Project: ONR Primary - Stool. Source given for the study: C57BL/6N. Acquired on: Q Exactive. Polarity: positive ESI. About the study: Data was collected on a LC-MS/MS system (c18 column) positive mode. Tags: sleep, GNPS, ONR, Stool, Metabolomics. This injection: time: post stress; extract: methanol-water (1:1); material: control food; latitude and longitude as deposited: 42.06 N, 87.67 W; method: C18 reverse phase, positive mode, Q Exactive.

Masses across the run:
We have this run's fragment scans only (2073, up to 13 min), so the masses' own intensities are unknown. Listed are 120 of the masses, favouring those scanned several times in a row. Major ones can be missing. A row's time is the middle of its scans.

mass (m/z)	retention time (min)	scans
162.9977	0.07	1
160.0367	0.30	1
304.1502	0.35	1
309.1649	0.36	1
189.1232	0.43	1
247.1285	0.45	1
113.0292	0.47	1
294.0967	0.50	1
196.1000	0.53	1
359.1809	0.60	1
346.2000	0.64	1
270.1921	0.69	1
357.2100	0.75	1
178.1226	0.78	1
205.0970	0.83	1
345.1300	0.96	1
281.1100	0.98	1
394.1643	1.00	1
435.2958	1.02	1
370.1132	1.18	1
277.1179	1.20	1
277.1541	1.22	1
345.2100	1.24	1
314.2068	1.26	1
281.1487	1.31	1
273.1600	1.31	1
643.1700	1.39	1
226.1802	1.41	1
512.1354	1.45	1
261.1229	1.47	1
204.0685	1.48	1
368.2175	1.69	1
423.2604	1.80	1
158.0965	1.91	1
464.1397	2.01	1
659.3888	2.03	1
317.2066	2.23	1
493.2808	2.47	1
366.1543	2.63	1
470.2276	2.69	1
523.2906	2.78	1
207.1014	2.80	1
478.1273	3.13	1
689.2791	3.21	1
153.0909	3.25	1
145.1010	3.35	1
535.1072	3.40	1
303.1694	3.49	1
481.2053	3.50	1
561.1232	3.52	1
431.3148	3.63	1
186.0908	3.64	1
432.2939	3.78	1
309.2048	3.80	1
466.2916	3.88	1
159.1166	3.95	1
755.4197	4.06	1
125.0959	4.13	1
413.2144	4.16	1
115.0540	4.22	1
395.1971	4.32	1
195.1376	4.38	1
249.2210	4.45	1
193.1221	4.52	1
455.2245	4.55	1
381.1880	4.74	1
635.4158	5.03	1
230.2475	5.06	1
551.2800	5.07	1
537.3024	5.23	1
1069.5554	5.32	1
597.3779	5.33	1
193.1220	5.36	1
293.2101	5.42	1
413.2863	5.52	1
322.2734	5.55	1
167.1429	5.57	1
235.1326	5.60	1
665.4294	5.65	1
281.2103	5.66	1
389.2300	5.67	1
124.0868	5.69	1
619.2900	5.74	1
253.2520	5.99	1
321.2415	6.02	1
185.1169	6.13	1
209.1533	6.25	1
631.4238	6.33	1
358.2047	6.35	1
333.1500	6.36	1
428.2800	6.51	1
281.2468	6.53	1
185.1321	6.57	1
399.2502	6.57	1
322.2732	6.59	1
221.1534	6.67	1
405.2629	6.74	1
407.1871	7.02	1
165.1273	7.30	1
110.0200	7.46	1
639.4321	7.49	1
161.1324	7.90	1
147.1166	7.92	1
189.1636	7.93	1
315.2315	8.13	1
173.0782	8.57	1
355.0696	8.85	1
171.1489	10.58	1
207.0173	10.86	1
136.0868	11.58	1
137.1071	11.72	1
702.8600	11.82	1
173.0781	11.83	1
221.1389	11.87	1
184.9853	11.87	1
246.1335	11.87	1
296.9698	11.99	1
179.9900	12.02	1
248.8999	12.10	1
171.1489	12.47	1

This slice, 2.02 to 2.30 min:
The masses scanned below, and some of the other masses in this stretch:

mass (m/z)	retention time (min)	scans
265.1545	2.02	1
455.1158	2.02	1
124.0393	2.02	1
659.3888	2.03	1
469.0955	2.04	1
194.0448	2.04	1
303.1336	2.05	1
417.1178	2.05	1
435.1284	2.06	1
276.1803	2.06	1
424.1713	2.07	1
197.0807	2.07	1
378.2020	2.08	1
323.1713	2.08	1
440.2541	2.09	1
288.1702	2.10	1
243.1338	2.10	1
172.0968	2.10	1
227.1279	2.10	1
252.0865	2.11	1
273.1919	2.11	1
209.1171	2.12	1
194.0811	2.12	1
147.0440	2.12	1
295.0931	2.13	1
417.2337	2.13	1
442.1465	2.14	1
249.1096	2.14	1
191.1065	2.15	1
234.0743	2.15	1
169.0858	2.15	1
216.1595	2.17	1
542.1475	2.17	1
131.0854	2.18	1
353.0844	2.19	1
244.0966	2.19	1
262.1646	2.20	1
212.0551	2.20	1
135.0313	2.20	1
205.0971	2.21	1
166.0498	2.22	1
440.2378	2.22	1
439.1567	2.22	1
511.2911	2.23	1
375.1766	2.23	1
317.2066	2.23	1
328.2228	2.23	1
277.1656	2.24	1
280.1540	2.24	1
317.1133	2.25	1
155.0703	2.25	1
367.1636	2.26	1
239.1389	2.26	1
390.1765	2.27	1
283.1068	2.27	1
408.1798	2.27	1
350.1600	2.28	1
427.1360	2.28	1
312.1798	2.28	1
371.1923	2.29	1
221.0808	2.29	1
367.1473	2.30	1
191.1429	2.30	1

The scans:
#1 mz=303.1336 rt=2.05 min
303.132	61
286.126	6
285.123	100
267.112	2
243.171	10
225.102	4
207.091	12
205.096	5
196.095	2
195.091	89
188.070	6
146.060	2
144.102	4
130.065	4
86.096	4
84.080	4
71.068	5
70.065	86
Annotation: [M+H]+ of C16H18N2O4; best candidate, uncertain: Aspergillspin B, OCC(O)C(O)CC(O)c1nccc2c1[nH]c1ccccc12. Class: Harmala alkaloids.
Assigned peaks:
- m/z 303.132 C16H19N2O4+ (precursor)
- m/z 285.123 C16H17N2O3+ (loss of H2O)
- m/z 225.102 C14H13N2O+ (loss of C2H6O3)
- m/z 207.091 C14H11N2+
- m/z 205.096 C11H13N2O2+ (loss of C5H6O2)
- m/z 195.091 C13H11N2+
- m/z 188.070 C11H10NO2+
- m/z 144.102 C7H14NO2+
- m/z 130.065 C9H8N+
- m/z 86.096 C5H12N+
- m/z 84.080 C5H10N+
- m/z 70.065 C4H8N+
Chance of each structure for C16H18N2O4 [M+H]+:
- Aspergillspin B, OCC(O)C(O)CC(O)c1nccc2c1[nH]c1ccccc12: 0.55
- none of these: 0.45

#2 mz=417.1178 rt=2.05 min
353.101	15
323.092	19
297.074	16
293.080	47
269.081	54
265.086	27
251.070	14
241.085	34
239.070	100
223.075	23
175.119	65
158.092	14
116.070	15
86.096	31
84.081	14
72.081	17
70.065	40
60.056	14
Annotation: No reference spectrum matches. Formula candidates: C20H19F2N4O2S+ 0.83. Top candidate: [M+H]+ of C20H18F2N4O2S. If C20H19F2N4O2S+: assigned product ions: 269.081 C14H15F2OS+, 265.086 C15H15F2S+, 251.070 C14H13F2S+, 241.085 C13H15F2S+, 239.070 C13H13F2S+, 223.075 C15H11O2+, 158.092 C6H12N3O2+, 116.070 C5H10NO2+, 86.096 C5H12N+, 84.081 C5H10N+, 72.081 C4H10N+, 70.065 C4H8N+.

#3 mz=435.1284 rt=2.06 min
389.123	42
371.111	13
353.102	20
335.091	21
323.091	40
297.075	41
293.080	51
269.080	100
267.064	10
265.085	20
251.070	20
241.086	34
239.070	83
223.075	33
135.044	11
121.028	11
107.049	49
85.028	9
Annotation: Ion formula C21H23O10+; adduct and structure open.
Assigned peaks:
- m/z 389.123 C20H21O8+ (loss of CH2O2)
- m/z 371.111 C20H19O7+ (loss of CH2O2 + H2O)
- m/z 353.102 C20H17O6+
- m/z 335.091 C20H15O5+
- m/z 323.091 C19H15O5+
- m/z 297.075 C17H13O5+
- m/z 293.080 C18H13O4+
- m/z 269.080 C16H13O4+
- m/z 267.064 C16H11O4+
- m/z 265.085 C17H13O3+
- m/z 251.070 C16H11O3+
- m/z 241.086 C15H13O3+
- m/z 239.070 C15H11O3+
- m/z 223.075 C15H11O2+
- m/z 135.044 C8H7O2+
- m/z 121.028 C7H5O2+
- m/z 107.049 C7H7O+
- m/z 85.028 C4H5O2+

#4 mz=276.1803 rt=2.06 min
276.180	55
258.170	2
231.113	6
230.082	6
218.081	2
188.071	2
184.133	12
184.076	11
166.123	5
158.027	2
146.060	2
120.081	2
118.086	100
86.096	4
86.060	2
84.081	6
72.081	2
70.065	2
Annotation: Best ion formula, uncertain: C13H26NO5+.
Assigned peaks:
- m/z 276.180 C13H26NO5+ (precursor)
- m/z 184.133 C10H18NO2+ (loss of C3H8O3)
- m/z 166.123 C10H16NO+
- m/z 118.086 C5H12NO2+
- m/z 86.096 C5H12N+
- m/z 84.081 C5H10N+

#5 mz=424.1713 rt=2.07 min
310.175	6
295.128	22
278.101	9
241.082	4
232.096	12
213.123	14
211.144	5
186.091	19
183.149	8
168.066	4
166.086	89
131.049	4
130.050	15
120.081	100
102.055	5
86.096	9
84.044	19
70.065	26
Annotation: Ion C19H26N3O8+, likely [M+H]+ of C19H25N3O8; structure open. Class: Carboxylic acids and derivatives.
Assigned peaks:
- m/z 310.175 C15H24N3O4+
- m/z 295.128 C14H19N2O5+
- m/z 278.101 C14H16NO5+
- m/z 232.096 C13H14NO3+
- m/z 213.123 C10H17N2O3+
- m/z 211.144 C11H19N2O2+
- m/z 186.091 C12H12NO+
- m/z 183.149 C10H19N2O+
- m/z 166.086 C9H12NO2+
- m/z 131.049 C9H7O+
- m/z 130.050 C5H8NO3+
- m/z 120.081 C8H10N+
- m/z 102.055 C4H8NO2+
- m/z 86.096 C5H12N+
- m/z 84.044 C4H6NO+
- m/z 70.065 C4H8N+
Chance of each structure for C19H25N3O8 [M+H]+:
- NC(CCC(=O)NC(CCC(=O)NC(Cc1ccccc1)C(=O)O)C(=O)O)C(=O)O (in silico): 0.17
- NC(CCC(=O)NC(CCC(=O)O)C(=O)NC(Cc1ccccc1)C(=O)O)C(=O)O (in silico): 0.03
- none of these: 0.80

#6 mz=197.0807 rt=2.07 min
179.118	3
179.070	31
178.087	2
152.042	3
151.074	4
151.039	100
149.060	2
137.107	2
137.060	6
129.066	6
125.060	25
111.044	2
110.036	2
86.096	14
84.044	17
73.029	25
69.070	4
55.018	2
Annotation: Formula only (level 4): C10H12O4, [M+H]+.
Assigned peaks:
- m/z 179.070 C10H11O3+ (loss of H2O)
- m/z 151.074 C9H11O2+ (loss of CH2O2)
- m/z 151.039 C8H7O3+ (loss of C2H6O)
- m/z 137.060 C8H9O2+ (loss of C2H4O2)
- m/z 125.060 C7H9O2+ (loss of C3H4O2)
- m/z 73.029 C3H5O2+
- m/z 69.070 C5H9+

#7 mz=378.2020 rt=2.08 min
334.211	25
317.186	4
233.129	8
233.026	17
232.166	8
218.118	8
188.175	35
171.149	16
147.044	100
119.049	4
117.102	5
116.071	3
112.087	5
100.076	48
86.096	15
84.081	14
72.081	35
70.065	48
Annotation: Ion C19H28N3O5+, likely [M+H]+ of C19H27N3O5; structure open.
Assigned peaks:
- m/z 334.211 C18H28N3O3+ (loss of CO2)
- m/z 317.186 C18H25N2O3+ (loss of CH3NO2)
- m/z 233.129 C13H17N2O2+
- m/z 232.166 C10H22N3O3+
- m/z 218.118 C13H16NO2+
- m/z 188.175 C9H22N3O+
- m/z 171.149 C9H19N2O+
- m/z 147.044 C9H7O2+
- m/z 119.049 C8H7O+
- m/z 117.102 C5H13N2O+
- m/z 112.087 C5H10N3+
- m/z 100.076 C5H10NO+
- m/z 86.096 C5H12N+
- m/z 84.081 C5H10N+
- m/z 72.081 C4H10N+
- m/z 70.065 C4H8N+

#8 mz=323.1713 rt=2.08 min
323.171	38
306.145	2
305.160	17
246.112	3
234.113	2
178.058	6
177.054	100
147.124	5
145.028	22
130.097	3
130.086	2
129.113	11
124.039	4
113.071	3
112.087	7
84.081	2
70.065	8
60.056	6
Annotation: Ion C15H23N4O4+, likely [M+H]+ of C15H22N4O4; structure open. Class: Cinnamic acids and derivatives.
Assigned peaks:
- m/z 323.171 C15H23N4O4+ (precursor)
- m/z 305.160 C15H21N4O3+ (loss of H2O)
- m/z 177.054 C10H9O3+
- m/z 147.124 C5H15N4O+
- m/z 145.028 C9H5O2+
- m/z 129.113 C5H13N4+
- m/z 112.087 C5H10N3+
- m/z 70.065 C4H8N+
Chance of each structure for C15H22N4O4 [M+H]+:
- COc1cc(C=CC(=O)NCCC(O)CNC(=N)N)ccc1O (in silico): 0.11
- COc1cc(C=CC(=O)NCC(O)CCNC(=N)N)ccc1O (in silico): 0.03
- none of these: 0.86

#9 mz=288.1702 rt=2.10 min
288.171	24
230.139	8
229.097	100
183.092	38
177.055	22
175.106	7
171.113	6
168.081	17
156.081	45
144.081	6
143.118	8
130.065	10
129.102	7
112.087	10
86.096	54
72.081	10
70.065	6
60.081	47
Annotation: Best ion formula, uncertain: C16H22N3O2+.
Assigned peaks:
- m/z 288.171 C16H22N3O2+ (precursor)
- m/z 229.097 C13H13N2O2+ (loss of C3H9N)
- m/z 183.092 C12H11N2+
- m/z 171.113 C8H15N2O2+
- m/z 168.081 C12H10N+
- m/z 156.081 C11H10N+
- m/z 144.081 C10H10N+
- m/z 143.118 C7H15N2O+
- m/z 130.065 C9H8N+
- m/z 129.102 C6H13N2O+
- m/z 112.087 C5H10N3+
- m/z 86.096 C5H12N+
- m/z 72.081 C4H10N+
- m/z 70.065 C4H8N+
- m/z 60.081 C3H10N+
Chance of each structure for C16H22N3O2 [M]+:
- C[N+](C)(C)CC1NC(C(=O)O)Cc2c1[nH]c1ccccc21 (in silico): 0.20
- none of these: 0.80

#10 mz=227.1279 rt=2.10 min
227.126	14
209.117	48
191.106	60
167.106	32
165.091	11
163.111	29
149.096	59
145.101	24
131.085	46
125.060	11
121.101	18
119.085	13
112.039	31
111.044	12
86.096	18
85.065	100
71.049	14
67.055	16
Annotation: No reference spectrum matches. Formula: undetermined. Precursor loses H2O to 209.117, 2 H2O to 191.106, C2H4O2 to 167.106, CH2O2 + H2O to 163.111. Small ions: 165.091 C10H13O2+, 163.111 C11H15O+, 149.096 C10H13O+, 125.060 C7H9O2+, 121.101 C9H13+, 119.085 C9H11+, 111.044 C6H7O2+, 86.096 C5H12N+, 85.065 C5H9O+, 71.049 C4H7O+, 67.055 C5H7+.

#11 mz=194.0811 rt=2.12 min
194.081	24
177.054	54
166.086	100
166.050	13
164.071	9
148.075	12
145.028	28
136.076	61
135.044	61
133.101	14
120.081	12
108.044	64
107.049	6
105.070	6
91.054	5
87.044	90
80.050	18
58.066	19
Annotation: Ion formula C10H12NO3+; adduct and structure open.
Assigned peaks:
- m/z 194.081 C10H12NO3+ (precursor)
- m/z 177.054 C10H9O3+ (loss of NH3)
- m/z 166.086 C9H12NO2+ (loss of CO)
- m/z 166.050 C8H8NO3+ (loss of C2H4)
- m/z 164.071 C9H10NO2+ (loss of CH2O)
- m/z 148.075 C9H10NO+ (loss of CH2O2)
- m/z 145.028 C9H5O2+
- m/z 136.076 C8H10NO+ (loss of C2H2O2)
- m/z 135.044 C8H7O2+ (loss of C2H5NO)
- m/z 120.081 C8H10N+ (loss of C2H2O3)
- m/z 108.044 C6H6NO+ (loss of C4H6O2)
- m/z 107.049 C7H7O+ (loss of C3H5NO2)
- m/z 105.070 C8H9+ (loss of C2H3NO3)
- m/z 91.054 C7H7+
- m/z 87.044 C4H7O2+
- m/z 80.050 C5H6N+
- m/z 58.066 C3H8N+
Chance of each structure:
- 4-[2-formyl-5-(hydroxymethyl)pyrrol-1-yl]butanoic acid, O=Cc1ccc(CO)n1CCCC(=O)O as [M+H-H2O]+: 0.49
- CCC1C(=O)OCc2ccc(C=O)n21 as [M+H]+: 0.09
- none of these: 0.42

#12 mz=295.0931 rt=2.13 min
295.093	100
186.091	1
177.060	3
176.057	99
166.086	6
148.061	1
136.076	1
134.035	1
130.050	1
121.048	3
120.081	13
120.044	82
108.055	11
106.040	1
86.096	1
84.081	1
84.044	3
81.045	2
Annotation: Ion formula C14H11N6O2+; adduct and structure open. Class: Pteridines and derivatives.
Assigned peaks:
- m/z 295.093 C14H11N6O2+ (precursor)
- m/z 176.057 C7H6N5O+
- m/z 120.044 C7H6NO+
- m/z 108.055 C5H6N3+

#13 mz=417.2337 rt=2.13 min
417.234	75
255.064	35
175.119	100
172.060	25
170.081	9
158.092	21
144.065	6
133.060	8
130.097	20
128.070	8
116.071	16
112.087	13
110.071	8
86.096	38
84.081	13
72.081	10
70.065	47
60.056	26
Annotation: Best ion formula, uncertain: C18H33N4O7+. The call may need more than this one scan.
Assigned peaks:
- m/z 417.234 C18H33N4O7+ (precursor)
- m/z 175.119 C6H15N4O2+
- m/z 172.060 C7H10NO4+
- m/z 170.081 C8H12NO3+
- m/z 158.092 C6H12N3O2+
- m/z 144.065 C6H10NO3+
- m/z 133.060 C4H9N2O3+
- m/z 130.097 C5H12N3O+
- m/z 128.070 C6H10NO2+
- m/z 116.071 C5H10NO2+
- m/z 112.087 C5H10N3+
- m/z 110.071 C5H8N3+
- m/z 86.096 C5H12N+
- m/z 84.081 C5H10N+
- m/z 72.081 C4H10N+
- m/z 70.065 C4H8N+

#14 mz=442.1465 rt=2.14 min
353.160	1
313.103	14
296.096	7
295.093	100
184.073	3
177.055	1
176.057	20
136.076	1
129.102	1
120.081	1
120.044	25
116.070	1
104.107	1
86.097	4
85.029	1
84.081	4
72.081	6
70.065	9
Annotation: C19H19N7O6, seen as [M+H]+. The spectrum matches folic acid, Nc1nc(=O)c2nc(CNc3ccc(C(=O)NC(CCC(=O)O)C(=O)O)cc3)cnc2[nH]1 (MSI level 2). Stereochemistry is not determined.
Assigned peaks:
- m/z 313.103 C14H13N6O3+
- m/z 176.057 C7H6N5O+ (piece *Cc1cnc2[nH]c(N)nc(=O)c2n1)
- m/z 120.044 C7H6NO+

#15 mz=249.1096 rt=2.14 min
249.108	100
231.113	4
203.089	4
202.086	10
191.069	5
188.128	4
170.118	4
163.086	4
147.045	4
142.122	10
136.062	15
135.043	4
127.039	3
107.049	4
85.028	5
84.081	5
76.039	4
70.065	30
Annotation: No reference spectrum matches. Formula: undetermined. Small ions: 170.118 C9H16NO2+, 142.122 C8H16NO+, 136.062 C5H6N5+, 127.039 C6H7O3+, 107.049 C7H7O+, 85.028 C4H5O2+, 84.081 C5H10N+, 76.039 C2H6NO2+, 70.065 C4H8N+.

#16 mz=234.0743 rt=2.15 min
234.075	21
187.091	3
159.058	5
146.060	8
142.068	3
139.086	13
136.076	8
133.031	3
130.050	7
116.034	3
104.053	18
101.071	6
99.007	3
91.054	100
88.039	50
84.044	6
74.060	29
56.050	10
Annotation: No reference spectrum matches. Formula: undetermined. Small ions: 136.076 C8H10NO+, 130.050 C5H8NO3+, 101.071 C4H9N2O+, 91.054 C7H7+, 88.039 C3H6NO2+, 84.044 C4H6NO+, 74.060 C3H8NO+, 56.050 C3H6N+.

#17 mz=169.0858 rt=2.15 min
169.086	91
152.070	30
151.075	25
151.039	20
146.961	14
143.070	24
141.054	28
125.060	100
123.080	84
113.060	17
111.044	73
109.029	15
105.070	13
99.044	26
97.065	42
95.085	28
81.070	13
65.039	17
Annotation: Ion C9H13O3+, likely [M+H]+ of C9H12O3; structure open.
Assigned peaks:
- m/z 169.086 C9H13O3+ (precursor)
- m/z 151.075 C9H11O2+ (loss of H2O)
- m/z 143.070 C7H11O3+ (loss of C2H2)
- m/z 141.054 C7H9O3+ (loss of C2H4)
- m/z 125.060 C7H9O2+ (loss of C2H4O)
- m/z 123.080 C8H11O+ (loss of CH2O2)
- m/z 113.060 C6H9O2+ (loss of C3H4O)
- m/z 111.044 C6H7O2+ (loss of C3H6O)
- m/z 109.029 C6H5O2+ (loss of C3H8O)
- m/z 105.070 C8H9+ (loss of CH2O2 + H2O)
- m/z 99.044 C5H7O2+ (loss of C4H6O)
- m/z 97.065 C6H9O+ (loss of C3H4O2)
- m/z 95.085 C7H11+ (loss of C2H2O3)
- m/z 81.070 C6H9+ (loss of C3H4O3)
- m/z 65.039 C5H5+

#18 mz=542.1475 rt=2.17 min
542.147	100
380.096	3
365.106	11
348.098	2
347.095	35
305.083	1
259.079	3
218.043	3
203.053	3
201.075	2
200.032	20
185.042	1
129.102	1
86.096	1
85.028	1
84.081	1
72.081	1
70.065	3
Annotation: Ion C21H29NNaO14+, likely [M+Na]+ of C21H29NO14; structure open.
Assigned peaks:
- m/z 542.147 C21H29NNaO14+ (precursor)
- m/z 365.106 C12H22NaO11+
- m/z 347.095 C12H20NaO10+
- m/z 259.079 C9H16NaO7+
- m/z 218.043 C9H9NNaO4+
- m/z 203.053 C6H12NaO6+
- m/z 201.075 C9H13O5+
- m/z 200.032 C9H7NNaO3+
- m/z 84.081 C5H10N+
- m/z 70.065 C4H8N+
Chance of each structure for C21H29NO14 [M+Na]+:
- COc1ccc2c(c1)OC(OC1OC(COC3OC(CO)C(O)C(O)C3O)C(O)C(O)C1O)C(=O)N2 (in silico): 0.15
- O=C1C(COC2OC(COC3OC(CO)C(O)C(O)C3O)C(O)C(O)C2O)Oc2ccccc2N1O (in silico): 0.03
- none of these: 0.82

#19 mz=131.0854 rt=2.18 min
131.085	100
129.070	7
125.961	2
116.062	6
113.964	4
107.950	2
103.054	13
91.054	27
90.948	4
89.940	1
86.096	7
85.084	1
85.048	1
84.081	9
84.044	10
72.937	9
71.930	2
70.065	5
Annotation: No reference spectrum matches. Formula: undetermined. Precursor loses C2H4 to 103.054. Small ions: 129.070 C10H9+, 103.054 C8H7+, 91.054 C7H7+.

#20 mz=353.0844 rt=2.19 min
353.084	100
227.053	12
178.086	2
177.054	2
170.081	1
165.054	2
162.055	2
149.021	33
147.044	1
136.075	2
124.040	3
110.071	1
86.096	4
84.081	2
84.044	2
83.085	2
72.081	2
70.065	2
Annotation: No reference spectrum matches. Formula: undetermined. Small ions: 124.040 C6H6NO2+, 86.096 C5H12N+, 84.081 C5H10N+, 84.044 C4H6NO+, 83.085 C6H11+, 72.081 C4H10N+, 70.065 C4H8N+.

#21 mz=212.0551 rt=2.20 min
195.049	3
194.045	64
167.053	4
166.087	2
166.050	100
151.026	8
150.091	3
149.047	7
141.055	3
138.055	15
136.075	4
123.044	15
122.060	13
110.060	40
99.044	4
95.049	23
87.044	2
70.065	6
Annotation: [M+H]+ of C9H9NO5, probably DIMBOA, COc1ccc2c(c1)OC(O)C(=O)N2O. Class: Benzoxazines.
Assigned peaks:
- m/z 194.045 C9H8NO4+ (loss of H2O)
- m/z 166.050 C8H8NO3+ (loss of CH2O2)
- m/z 138.055 C7H8NO2+ (loss of C2H2O3)
- m/z 123.044 C7H7O2+ (loss of C2H3NO3)
- m/z 122.060 C7H8NO+ (loss of C2H2O4)
- m/z 110.060 C6H8NO+
- m/z 99.044 C5H7O2+
- m/z 95.049 C6H7O+
Chance of each structure for C9H9NO5 [M+H]+:
- DIMBOA, COc1ccc2c(c1)OC(O)C(=O)N2O: 0.79
- none of these: 0.21

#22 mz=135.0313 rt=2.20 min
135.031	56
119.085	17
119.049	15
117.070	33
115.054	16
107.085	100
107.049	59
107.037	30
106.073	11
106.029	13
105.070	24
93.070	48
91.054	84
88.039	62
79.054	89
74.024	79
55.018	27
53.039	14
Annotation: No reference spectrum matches. Formula: undetermined. Precursor loses CO to 107.037. Small ions: 55.018 C3H3O+, 53.039 C4H5+.

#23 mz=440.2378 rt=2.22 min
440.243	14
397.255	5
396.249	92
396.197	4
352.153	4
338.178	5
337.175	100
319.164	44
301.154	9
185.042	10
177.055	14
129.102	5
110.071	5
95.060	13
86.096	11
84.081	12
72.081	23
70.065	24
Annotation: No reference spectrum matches. Formula candidates: C21H34N3O7+ 0.37. Precursor loses CO2 to 396.249. Small ions: 110.071 C5H8N3+, 95.060 C5H7N2+, 86.096 C5H12N+, 84.081 C5H10N+, 72.081 C4H10N+, 70.065 C4H8N+.

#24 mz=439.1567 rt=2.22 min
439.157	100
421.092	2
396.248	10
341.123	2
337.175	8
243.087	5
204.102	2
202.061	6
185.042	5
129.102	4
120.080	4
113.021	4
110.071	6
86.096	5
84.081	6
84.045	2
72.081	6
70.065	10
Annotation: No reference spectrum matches. Formula: undetermined. Small ions: 129.102 C6H13N2O+, 120.080 C8H10N+, 110.071 C5H8N3+, 86.096 C5H12N+, 84.081 C5H10N+, 84.045 C4H6NO+, 72.081 C4H10N+, 70.065 C4H8N+.

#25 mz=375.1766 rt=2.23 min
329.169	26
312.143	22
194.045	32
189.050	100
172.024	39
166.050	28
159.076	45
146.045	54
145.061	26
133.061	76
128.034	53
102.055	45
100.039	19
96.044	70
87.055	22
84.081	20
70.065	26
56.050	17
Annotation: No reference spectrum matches. Formula candidates: C16H27N2O8+ 0.53. Top candidate: [M+H]+ of C16H26N2O8. If C16H27N2O8+: fragments: 329.169 C15H25N2O6+, 312.143 C15H22NO6+, 194.045 C9H8NO4+, 189.050 C6H9N2O5+, 172.024 C6H6NO5+, 166.050 C8H8NO3+, 159.076 C6H11N2O3+, 146.045 C5H8NO4+, 145.061 C5H9N2O3+, 133.061 C4H9N2O3+, 128.034 C5H6NO3+, 102.055 C4H8NO2+, 100.039 C4H6NO2+, 96.044 C5H6NO+, 87.055 C3H7N2O+, 84.081 C5H10N+, 70.065 C4H8N+, 56.050 C3H6N+.

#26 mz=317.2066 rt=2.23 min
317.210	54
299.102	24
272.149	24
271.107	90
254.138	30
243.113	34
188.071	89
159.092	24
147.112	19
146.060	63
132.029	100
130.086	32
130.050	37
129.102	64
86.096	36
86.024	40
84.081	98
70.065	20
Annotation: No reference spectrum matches. Formula: undetermined. Precursor loses C2H7N to 272.149. Small ions: 147.112 C6H15N2O2+, 130.086 C6H12NO2+, 130.050 C5H8NO3+, 129.102 C6H13N2O+, 86.096 C5H12N+, 86.024 C3H4NO2+, 84.081 C5H10N+, 70.065 C4H8N+.

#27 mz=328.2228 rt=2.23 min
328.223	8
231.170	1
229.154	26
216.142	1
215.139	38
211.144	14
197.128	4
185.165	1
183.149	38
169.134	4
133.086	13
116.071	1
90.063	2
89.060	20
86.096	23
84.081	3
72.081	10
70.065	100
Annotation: Ion C16H30N3O4+, likely [M+H]+ of C16H29N3O4; structure open.
Assigned peaks:
- m/z 328.223 C16H30N3O4+ (precursor)
- m/z 229.154 C11H21N2O3+ (loss of C5H9NO)
- m/z 215.139 C10H19N2O3+
- m/z 211.144 C11H19N2O2+
- m/z 183.149 C10H19N2O+
- m/z 169.134 C9H17N2O+
- m/z 86.096 C5H12N+
- m/z 72.081 C4H10N+
- m/z 70.065 C4H8N+
Chance of each structure for C16H29N3O4 [M+H]+:
- Ile-Pro-Val, CCC(C)C(N)C(=O)N1CCCC1C(=O)NC(C(=O)O)C(C)C: 0.28
- Leu-Pro-Val, CC(C)CC(N)C(=O)N1CCCC1C(=O)NC(C(=O)O)C(C)C: 0.10
- CCC(C)C(NC(=O)C1CCCN1C(=O)C(N)C(C)C)C(=O)O: 0.03
- none of these: 0.59

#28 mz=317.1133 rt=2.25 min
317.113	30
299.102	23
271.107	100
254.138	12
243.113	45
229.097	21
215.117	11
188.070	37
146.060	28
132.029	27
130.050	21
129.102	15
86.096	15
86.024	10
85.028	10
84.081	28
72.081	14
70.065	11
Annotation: Best ion formula, uncertain: C16H17N2O5+. This scan alone may not settle the call.
Assigned peaks:
- m/z 317.113 C16H17N2O5+ (precursor)
- m/z 299.102 C16H15N2O4+ (loss of H2O)
- m/z 271.107 C15H15N2O3+ (loss of CH2O2)
- m/z 243.113 C14H15N2O2+ (loss of C2H2O3)
- m/z 229.097 C13H13N2O2+ (loss of C3H4O3)
- m/z 215.117 C13H15N2O+
- m/z 188.070 C11H10NO2+
- m/z 146.060 C9H8NO+
- m/z 132.029 C4H6NO4+
- m/z 130.050 C5H8NO3+
- m/z 86.024 C3H4NO2+
- m/z 85.028 C4H5O2+
- m/z 84.081 C5H10N+
- m/z 72.081 C4H10N+
- m/z 70.065 C4H8N+

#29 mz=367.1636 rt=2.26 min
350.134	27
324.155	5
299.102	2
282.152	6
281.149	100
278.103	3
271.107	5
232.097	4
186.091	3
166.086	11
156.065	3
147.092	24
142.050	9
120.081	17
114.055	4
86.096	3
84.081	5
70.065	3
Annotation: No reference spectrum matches. Formula candidates: C21H23N2O4+ 0.53. If C21H23N2O4+: fragments: 271.107 C15H15N2O3+, 166.086 C9H12NO2+, 147.092 C9H11N2+, 142.050 C6H8NO3+, 120.081 C8H10N+, 84.081 C5H10N+.

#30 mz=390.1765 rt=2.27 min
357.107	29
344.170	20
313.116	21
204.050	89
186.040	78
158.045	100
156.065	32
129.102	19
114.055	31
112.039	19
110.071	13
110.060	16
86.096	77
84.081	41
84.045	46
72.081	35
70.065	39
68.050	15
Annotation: Best ion formula, uncertain: C17H28NO9+.
Assigned peaks:
- m/z 344.170 C16H26NO7+ (loss of CH2O2)
- m/z 313.116 C14H19NO7+•
- m/z 204.050 C7H10NO6+
- m/z 186.040 C7H8NO5+
- m/z 158.045 C6H8NO4+
- m/z 156.065 C7H10NO3+
- m/z 114.055 C5H8NO2+
- m/z 112.039 C5H6NO2+
- m/z 110.060 C6H8NO+
- m/z 86.096 C5H12N+
- m/z 84.081 C5H10N+
- m/z 84.045 C4H6NO+
- m/z 72.081 C4H10N+
- m/z 70.065 C4H8N+
- m/z 68.050 C4H6N+

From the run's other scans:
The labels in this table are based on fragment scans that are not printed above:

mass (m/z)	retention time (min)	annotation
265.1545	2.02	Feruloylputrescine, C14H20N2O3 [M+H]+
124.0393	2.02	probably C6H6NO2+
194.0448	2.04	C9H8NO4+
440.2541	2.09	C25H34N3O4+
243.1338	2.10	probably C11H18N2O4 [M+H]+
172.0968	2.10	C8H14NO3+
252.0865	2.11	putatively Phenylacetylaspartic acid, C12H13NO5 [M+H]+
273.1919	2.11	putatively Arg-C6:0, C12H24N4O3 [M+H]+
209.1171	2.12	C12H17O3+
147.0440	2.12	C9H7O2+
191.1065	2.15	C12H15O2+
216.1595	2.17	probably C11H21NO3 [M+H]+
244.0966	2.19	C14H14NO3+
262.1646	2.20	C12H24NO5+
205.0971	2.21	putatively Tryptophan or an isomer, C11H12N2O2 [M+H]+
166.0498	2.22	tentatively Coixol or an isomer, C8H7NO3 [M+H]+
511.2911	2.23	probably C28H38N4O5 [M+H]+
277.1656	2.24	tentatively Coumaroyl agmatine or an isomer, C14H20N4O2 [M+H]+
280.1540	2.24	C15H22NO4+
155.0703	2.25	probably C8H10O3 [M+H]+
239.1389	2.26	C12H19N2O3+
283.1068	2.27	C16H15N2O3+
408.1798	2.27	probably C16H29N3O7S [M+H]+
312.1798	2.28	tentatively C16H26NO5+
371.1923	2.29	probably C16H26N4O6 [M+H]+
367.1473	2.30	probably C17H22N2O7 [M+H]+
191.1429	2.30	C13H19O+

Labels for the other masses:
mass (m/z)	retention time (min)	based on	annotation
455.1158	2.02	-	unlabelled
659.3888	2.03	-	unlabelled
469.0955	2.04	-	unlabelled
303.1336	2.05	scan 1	tentatively Aspergillspin B, C16H18N2O4 [M+H]+
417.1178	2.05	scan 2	unlabelled
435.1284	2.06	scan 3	C21H23O10+
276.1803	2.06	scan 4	tentatively C13H26NO5+
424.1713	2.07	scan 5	probably C19H25N3O8 [M+H]+
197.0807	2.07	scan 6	probably C10H12O4 [M+H]+
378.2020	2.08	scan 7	probably C19H27N3O5 [M+H]+
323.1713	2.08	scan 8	probably C15H22N4O4 [M+H]+
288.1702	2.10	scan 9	tentatively C16H22N3O2+
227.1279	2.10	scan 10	unlabelled
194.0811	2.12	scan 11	C10H12NO3+
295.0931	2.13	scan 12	C14H11N6O2+
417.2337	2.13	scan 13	tentatively C18H33N4O7+
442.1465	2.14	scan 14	putatively folic acid, C19H19N7O6 [M+H]+
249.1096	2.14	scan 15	unlabelled
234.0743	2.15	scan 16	unlabelled
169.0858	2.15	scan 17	probably C9H12O3 [M+H]+
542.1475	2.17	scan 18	probably C21H29NO14 [M+Na]+
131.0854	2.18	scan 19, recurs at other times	unlabelled (perhaps background, or a peak's tail)
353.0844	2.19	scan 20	unlabelled
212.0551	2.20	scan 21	likely DIMBOA, C9H9NO5 [M+H]+
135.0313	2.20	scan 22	unlabelled
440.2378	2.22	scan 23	unlabelled
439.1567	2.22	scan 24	unlabelled
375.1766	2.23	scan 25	unlabelled
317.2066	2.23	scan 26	unlabelled
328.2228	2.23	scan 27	probably C16H29N3O4 [M+H]+
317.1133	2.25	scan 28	tentatively C16H17N2O5+
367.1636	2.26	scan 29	unlabelled
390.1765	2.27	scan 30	tentatively C17H28NO9+
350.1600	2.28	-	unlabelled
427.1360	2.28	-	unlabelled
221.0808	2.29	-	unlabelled